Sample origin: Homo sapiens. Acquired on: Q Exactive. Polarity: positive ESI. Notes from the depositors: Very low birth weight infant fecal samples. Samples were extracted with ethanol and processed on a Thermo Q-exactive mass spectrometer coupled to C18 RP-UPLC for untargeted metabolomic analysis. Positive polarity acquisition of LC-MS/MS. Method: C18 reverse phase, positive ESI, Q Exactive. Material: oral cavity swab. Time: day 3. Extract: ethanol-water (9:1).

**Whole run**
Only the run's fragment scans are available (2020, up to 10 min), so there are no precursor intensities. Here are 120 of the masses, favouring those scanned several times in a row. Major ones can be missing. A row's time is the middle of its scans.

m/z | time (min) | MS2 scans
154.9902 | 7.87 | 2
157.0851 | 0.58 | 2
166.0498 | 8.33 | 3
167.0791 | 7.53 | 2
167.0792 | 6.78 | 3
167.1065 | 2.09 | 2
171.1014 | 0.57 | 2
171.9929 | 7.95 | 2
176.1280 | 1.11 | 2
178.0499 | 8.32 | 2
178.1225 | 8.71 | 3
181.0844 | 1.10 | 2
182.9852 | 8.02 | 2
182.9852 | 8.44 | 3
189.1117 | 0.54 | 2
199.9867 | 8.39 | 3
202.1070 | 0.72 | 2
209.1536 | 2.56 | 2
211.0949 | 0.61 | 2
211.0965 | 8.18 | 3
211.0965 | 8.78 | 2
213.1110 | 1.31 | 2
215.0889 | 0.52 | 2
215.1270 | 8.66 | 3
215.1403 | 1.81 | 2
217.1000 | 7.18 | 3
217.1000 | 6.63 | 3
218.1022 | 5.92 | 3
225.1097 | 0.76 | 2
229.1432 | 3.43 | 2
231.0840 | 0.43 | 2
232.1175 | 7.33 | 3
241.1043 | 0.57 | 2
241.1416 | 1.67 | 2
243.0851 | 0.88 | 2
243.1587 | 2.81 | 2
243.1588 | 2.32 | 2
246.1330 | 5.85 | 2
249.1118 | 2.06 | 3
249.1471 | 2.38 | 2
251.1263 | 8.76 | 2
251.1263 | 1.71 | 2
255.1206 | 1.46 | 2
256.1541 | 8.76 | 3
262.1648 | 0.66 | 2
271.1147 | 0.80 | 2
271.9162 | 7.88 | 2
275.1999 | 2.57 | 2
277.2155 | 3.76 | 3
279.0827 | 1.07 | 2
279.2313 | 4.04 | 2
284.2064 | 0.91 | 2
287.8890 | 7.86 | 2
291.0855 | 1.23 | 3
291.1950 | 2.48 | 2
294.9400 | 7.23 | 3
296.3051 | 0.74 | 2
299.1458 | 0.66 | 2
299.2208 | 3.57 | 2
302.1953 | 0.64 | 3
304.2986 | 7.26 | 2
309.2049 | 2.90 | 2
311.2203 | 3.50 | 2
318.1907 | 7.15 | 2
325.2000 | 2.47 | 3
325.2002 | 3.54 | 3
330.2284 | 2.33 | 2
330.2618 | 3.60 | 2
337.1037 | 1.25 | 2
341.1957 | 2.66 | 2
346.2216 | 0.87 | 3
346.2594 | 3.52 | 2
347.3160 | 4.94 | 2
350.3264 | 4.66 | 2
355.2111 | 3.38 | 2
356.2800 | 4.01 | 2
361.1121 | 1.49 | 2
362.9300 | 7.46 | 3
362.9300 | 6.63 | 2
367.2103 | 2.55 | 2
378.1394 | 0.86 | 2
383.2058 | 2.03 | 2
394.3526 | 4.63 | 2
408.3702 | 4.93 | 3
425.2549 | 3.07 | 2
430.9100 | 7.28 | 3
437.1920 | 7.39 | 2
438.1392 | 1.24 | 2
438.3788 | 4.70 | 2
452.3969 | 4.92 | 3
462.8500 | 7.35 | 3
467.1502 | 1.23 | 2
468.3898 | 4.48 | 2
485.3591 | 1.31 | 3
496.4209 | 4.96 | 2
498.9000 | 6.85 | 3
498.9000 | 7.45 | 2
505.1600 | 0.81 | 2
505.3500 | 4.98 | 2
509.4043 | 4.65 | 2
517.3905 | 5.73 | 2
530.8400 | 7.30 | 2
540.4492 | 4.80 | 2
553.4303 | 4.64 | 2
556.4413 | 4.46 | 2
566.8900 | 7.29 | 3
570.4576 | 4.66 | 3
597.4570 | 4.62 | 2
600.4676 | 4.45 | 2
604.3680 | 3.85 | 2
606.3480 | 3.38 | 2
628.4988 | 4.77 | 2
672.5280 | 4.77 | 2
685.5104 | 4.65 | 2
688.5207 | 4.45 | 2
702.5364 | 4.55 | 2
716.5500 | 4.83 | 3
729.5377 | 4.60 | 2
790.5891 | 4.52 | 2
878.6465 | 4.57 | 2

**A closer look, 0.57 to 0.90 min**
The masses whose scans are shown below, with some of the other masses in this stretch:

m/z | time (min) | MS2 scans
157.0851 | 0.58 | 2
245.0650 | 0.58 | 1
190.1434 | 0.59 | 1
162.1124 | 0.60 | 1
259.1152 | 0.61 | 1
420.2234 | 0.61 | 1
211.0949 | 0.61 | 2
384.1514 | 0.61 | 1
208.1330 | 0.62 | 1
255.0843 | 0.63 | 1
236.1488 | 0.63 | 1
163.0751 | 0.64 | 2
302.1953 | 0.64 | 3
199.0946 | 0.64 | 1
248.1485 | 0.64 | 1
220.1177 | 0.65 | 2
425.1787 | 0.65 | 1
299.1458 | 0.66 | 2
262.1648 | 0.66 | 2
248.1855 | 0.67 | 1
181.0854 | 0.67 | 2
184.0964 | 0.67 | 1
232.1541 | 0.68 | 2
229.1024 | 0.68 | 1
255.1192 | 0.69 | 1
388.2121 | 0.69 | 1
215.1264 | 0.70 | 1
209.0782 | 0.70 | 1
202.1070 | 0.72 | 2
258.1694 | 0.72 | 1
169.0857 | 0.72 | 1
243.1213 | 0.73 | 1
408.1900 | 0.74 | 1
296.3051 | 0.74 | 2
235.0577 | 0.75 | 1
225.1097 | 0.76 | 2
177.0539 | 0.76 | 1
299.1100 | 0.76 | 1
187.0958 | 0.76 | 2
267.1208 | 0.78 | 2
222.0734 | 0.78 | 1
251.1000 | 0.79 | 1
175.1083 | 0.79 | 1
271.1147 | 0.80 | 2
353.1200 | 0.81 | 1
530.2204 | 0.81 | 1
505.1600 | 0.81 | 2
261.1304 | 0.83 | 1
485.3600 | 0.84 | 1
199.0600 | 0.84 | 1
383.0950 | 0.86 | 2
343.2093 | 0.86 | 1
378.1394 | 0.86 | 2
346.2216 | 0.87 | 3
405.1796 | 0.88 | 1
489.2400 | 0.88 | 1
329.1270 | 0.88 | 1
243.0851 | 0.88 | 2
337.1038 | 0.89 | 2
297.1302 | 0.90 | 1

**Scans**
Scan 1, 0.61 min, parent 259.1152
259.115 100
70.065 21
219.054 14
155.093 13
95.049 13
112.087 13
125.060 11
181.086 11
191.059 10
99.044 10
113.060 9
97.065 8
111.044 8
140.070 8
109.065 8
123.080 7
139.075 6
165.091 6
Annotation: Fragments with one fitting formula: 70.065 C4H8N+. Commonly read as 70.065 (proline immonium), though other structures fit.

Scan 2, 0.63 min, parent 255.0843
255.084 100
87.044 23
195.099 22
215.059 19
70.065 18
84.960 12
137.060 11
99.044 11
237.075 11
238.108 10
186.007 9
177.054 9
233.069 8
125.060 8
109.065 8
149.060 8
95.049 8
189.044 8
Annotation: Losses from the precursor: H2O to 237.075. Fragments with one fitting formula: 125.060 C7H9O2+, 87.044 C4H7O2+, 70.065 C4H8N+. Commonly read as 70.065 (proline immonium), though other structures fit.

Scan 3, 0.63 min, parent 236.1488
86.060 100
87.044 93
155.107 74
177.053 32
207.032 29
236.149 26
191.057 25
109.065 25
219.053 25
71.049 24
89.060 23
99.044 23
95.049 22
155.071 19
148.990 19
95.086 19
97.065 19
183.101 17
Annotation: Best ion formula, uncertain: C10H22NO5+.

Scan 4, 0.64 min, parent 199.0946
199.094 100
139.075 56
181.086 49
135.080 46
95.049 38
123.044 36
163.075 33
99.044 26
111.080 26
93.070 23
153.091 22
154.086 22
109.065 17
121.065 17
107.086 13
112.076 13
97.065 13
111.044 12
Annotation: Fragments with one fitting formula: 107.086 C8H11+, 93.070 C7H9+.

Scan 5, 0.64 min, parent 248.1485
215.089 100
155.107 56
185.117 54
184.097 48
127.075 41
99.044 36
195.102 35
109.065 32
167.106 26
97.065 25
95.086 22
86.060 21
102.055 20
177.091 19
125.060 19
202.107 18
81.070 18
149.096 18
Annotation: Losses from the precursor: C2H6O to 202.107. Ion formula C11H22NO5+; adduct and structure open.

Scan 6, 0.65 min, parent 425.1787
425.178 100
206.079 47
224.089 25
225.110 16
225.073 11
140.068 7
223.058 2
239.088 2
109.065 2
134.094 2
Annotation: Ion C19H30NaO9+, likely [M+Na]+ of C19H30O9; structure open. This ion alone may not settle the call.

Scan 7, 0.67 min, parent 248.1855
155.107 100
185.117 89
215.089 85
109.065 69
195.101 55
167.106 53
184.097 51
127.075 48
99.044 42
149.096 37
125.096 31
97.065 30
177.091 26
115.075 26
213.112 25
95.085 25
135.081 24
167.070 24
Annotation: Best ion formula, uncertain: C12H26NO4+.

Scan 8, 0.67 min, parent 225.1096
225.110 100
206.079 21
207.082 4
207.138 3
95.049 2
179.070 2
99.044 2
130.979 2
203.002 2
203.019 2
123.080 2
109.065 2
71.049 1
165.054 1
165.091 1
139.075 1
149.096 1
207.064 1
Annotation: Ion C10H18NaO4+, likely [M+Na]+ of C10H18O4; structure open.

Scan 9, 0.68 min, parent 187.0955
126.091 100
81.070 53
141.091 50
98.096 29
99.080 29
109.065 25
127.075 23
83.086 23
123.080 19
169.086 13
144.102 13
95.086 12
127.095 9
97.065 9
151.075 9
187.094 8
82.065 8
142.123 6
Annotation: Losses from the precursor: H2O to 169.086, CH2O2 to 141.091, C2H4O2 to 127.075. Ion C9H15O4+, likely [M+H]+ of C9H14O4; structure open.

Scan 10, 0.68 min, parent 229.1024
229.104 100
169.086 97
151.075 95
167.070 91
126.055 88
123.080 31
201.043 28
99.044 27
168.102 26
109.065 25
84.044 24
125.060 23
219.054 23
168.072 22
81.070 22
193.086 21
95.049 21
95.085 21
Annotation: Fragments with one fitting formula: 95.085 C7H11+, 84.044 C4H6NO+, 81.070 C6H9+. Commonly read as 84.044 (glutamate or glutamine fragment), though other structures fit.

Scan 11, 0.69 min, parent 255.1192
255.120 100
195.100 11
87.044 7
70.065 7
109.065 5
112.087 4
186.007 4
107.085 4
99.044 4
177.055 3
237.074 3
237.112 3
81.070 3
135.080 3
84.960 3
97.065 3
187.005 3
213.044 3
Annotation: Fragments with one fitting formula: 112.087 C5H10N3+, 97.065 C6H9O+, 87.044 C4H7O2+, 81.070 C6H9+. Ranked ion formulas (unconfirmed): C9H15N6O3+, score 0.42.

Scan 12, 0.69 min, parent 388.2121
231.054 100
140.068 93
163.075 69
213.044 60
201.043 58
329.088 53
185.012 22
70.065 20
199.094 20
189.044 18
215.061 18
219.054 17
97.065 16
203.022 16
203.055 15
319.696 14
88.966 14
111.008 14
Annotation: Best ion formula, uncertain: C22H30NO5+. This scan alone may not settle the call.

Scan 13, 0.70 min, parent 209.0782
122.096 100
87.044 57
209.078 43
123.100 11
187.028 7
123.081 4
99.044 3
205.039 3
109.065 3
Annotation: Elutes with scan 9, and together they fit one molecule, C9H14O4, as [M+H]+ there and [M+Na]+ here. So this ion is probably C9H14NaO4+.

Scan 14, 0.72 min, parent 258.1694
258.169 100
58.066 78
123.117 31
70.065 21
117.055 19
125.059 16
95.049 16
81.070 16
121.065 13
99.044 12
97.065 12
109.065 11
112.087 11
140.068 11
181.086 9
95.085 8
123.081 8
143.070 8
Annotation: Best ion formula, uncertain: C13H24NO4+.

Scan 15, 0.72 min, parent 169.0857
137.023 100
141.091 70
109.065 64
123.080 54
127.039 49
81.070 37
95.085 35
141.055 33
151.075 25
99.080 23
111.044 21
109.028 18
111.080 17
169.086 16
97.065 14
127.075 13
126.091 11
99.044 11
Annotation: Comes out with scan 9, and together they fit one molecule, C9H14O4, as [M+H]+ there and [M+H-H2O]+ here. The ion is then C9H13O3+.
Candidates for C9H12O3 [M+H]+, with the chance of each: 0.10 Epoxyoxophorone, CC1(C)CC(=O)C2OC2(C)C1=O; 0.06 8-oxaspiro[4.5]decane-7,9-dione, O=C1CC2(CCCC2)CC(=O)O1; 0.84 other

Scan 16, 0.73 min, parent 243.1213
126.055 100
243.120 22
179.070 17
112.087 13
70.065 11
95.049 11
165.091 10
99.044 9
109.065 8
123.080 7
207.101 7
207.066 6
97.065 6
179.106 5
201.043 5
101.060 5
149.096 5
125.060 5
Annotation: Fragments with one fitting formula: 149.096 C10H13O+, 125.060 C7H9O2+, 70.065 C4H8N+.

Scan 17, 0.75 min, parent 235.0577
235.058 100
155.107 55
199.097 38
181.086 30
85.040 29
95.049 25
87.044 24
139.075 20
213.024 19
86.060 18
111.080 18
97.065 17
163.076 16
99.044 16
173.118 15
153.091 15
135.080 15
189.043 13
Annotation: Fragments with one fitting formula: 87.044 C4H7O2+, 86.060 C4H8NO+, 85.040 C3H5N2O+.

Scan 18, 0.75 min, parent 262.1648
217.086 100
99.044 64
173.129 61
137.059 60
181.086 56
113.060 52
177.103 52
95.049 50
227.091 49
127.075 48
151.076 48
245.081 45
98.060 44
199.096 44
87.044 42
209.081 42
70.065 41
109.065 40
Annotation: Ion C12H24NO5+, likely [M+H]+ of C12H23NO5; structure open. This scan alone may not settle the call.

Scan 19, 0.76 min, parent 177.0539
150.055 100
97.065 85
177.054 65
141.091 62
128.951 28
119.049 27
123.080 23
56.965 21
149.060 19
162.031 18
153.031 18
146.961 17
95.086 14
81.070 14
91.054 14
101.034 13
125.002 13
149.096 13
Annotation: Likely calcium adduct ion: CaC4H13N2O3+.

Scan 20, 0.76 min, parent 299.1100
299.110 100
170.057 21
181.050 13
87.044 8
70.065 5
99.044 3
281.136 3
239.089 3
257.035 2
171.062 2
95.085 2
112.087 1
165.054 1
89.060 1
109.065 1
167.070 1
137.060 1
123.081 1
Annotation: Losses from the precursor: C2H4O2 to 239.089. Fragments with one fitting formula: 95.085 C7H11+, 89.060 C4H9O2+, 87.044 C4H7O2+, 70.065 C4H8N+. Commonly read as 70.065 (proline immonium), though other structures fit.

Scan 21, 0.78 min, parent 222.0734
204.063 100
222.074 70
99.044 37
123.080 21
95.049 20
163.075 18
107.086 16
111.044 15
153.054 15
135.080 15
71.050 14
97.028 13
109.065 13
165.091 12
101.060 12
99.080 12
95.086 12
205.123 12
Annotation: Losses from the precursor: H2O to 204.063. Ion C9H13NNaO4+, likely [M+Na]+ of C9H13NO4; structure open. This scan alone may not settle the call.

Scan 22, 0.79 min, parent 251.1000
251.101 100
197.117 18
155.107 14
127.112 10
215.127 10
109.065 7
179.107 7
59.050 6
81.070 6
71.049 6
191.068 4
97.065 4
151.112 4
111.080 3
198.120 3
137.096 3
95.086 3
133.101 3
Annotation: Best ion formula, uncertain: C10H16N2NaO4+. This ion alone may not settle the call.

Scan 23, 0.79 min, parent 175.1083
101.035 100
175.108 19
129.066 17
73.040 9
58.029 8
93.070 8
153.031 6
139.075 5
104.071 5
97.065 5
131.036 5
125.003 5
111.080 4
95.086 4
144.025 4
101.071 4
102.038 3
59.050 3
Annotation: Losses from the precursor: C2H6O to 129.066. Ion C7H15N2O3+, likely [M+H]+ of C7H14N2O3; structure open.
Candidates for C7H14N2O3 [M+H]+, with the chance of each: 0.34 4,5-diethoxyimidazolidin-2-one, CCOC1NC(=O)NC1OCC; 0.66 other

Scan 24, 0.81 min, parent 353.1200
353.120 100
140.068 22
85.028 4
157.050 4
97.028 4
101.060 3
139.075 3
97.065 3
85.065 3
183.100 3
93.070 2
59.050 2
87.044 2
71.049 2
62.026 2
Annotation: Ion C15H22NaO8+, likely [M+Na]+ of C15H22O8; structure open. This scan alone may not settle the call.

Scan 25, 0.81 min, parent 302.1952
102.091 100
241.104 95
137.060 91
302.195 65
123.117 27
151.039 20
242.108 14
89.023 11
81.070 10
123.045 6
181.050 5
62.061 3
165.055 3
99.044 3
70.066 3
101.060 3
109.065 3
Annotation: Ion C15H28NO5+, likely [M+H]+ of C15H27NO5; structure open. This scan alone may not settle the call.
Candidates for C15H27NO5 [M+H]+, with the chance of each: 0.42 CC1(C)CC(OC(=O)CCC(=O)O)CC(C)(C)N1CCO; 0.03 CCON1C(C)(C)CC(OC(=O)CCC(=O)O)CC1(C)C; 0.55 other

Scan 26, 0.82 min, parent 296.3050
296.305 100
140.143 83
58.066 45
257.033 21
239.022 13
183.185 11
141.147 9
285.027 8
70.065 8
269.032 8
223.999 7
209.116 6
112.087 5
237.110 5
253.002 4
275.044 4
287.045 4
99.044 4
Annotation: Fragments with one fitting formula: 140.143 C9H18N+, 112.087 C5H10N3+, 70.065 C4H8N+, 58.066 C3H8N+. Ranked ion formulas (unconfirmed): C18H38N3+, score 0.13.

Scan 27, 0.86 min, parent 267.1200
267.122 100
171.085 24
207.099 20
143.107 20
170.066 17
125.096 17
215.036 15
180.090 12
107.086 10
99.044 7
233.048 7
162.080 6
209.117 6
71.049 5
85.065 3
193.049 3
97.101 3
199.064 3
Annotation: Losses from the precursor: C2H4O2 to 207.099. Fragments with one fitting formula: 107.086 C8H11+, 99.044 C5H7O2+, 97.101 C7H13+.

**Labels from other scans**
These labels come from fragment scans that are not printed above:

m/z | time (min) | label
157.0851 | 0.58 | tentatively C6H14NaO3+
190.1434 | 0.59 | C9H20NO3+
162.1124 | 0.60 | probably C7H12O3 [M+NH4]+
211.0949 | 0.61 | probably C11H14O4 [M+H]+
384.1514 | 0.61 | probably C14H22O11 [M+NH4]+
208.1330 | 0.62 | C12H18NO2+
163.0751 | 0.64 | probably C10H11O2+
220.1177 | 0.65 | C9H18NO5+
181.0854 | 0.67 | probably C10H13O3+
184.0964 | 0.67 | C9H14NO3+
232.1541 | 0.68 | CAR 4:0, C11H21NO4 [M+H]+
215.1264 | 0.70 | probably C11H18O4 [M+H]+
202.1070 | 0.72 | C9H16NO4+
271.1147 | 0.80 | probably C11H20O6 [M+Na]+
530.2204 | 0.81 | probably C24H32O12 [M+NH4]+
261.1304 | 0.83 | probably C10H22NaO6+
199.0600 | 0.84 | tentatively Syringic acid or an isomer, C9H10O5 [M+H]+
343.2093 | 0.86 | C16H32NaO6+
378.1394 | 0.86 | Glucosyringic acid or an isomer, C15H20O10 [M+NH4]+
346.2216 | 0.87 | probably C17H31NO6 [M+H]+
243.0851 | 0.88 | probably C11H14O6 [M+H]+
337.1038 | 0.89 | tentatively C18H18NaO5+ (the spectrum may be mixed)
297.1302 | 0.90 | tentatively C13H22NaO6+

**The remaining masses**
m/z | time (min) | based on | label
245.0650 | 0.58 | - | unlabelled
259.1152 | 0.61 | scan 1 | unlabelled
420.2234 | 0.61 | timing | probably [M+NH4]+ of the molecule that gives 425.1787 (C19H30O9)
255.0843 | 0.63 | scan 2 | unlabelled
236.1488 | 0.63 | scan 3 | tentatively C10H22NO5+
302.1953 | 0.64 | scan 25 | probably C15H27NO5 [M+H]+
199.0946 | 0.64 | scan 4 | unlabelled
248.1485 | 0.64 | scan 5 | C11H22NO5+
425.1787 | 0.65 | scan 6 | probably C19H30O9 [M+Na]+
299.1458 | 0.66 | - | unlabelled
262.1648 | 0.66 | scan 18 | probably C12H23NO5 [M+H]+
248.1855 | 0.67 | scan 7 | tentatively C12H26NO4+
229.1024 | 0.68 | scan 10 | unlabelled
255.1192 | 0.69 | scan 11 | unlabelled
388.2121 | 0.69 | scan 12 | tentatively C22H30NO5+
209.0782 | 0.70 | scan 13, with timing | probably [M+Na]+ of the molecule that gives 187.0958 (C9H14O4)
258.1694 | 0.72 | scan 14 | tentatively C13H24NO4+
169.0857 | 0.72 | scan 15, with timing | probably [M+H-H2O]+ of the molecule that gives 187.0958 (C9H14O4)
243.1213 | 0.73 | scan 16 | unlabelled
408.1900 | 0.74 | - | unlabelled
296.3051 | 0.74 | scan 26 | unlabelled
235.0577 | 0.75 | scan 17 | unlabelled
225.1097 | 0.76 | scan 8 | probably C10H18O4 [M+Na]+
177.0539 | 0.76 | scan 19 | probably a calcium adduct ion
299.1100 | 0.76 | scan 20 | unlabelled
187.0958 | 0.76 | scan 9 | probably C9H14O4 [M+H]+
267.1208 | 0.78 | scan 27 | unlabelled
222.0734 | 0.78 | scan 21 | probably C9H13NO4 [M+Na]+
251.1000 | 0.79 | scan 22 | tentatively C10H16N2NaO4+
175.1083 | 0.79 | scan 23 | probably C7H14N2O3 [M+H]+
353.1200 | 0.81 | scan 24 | probably C15H22O8 [M+Na]+
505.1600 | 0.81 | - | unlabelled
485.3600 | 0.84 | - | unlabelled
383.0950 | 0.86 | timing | probably [M+Na]+ of the molecule that gives 378.1394 (Glucosyringic acid or an isomer)
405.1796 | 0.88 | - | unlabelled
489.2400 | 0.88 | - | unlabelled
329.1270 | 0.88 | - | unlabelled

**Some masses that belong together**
- At 0.65 min, 2 masses probably come from one molecule, C19H30O9: 425.1787 [M+Na]+ and 420.2234 [M+NH4]+.
- At 0.76 min, 3 masses probably come from one molecule, C9H14O4: 187.0958 [M+H]+, 209.0782 [M+Na]+ and 169.0857 [M+H-H2O]+.
- At 0.86 min, 2 masses probably come from one molecule, Glucosyringic acid or an isomer (C15H20O10): 378.1394 [M+NH4]+ and 383.0950 [M+Na]+.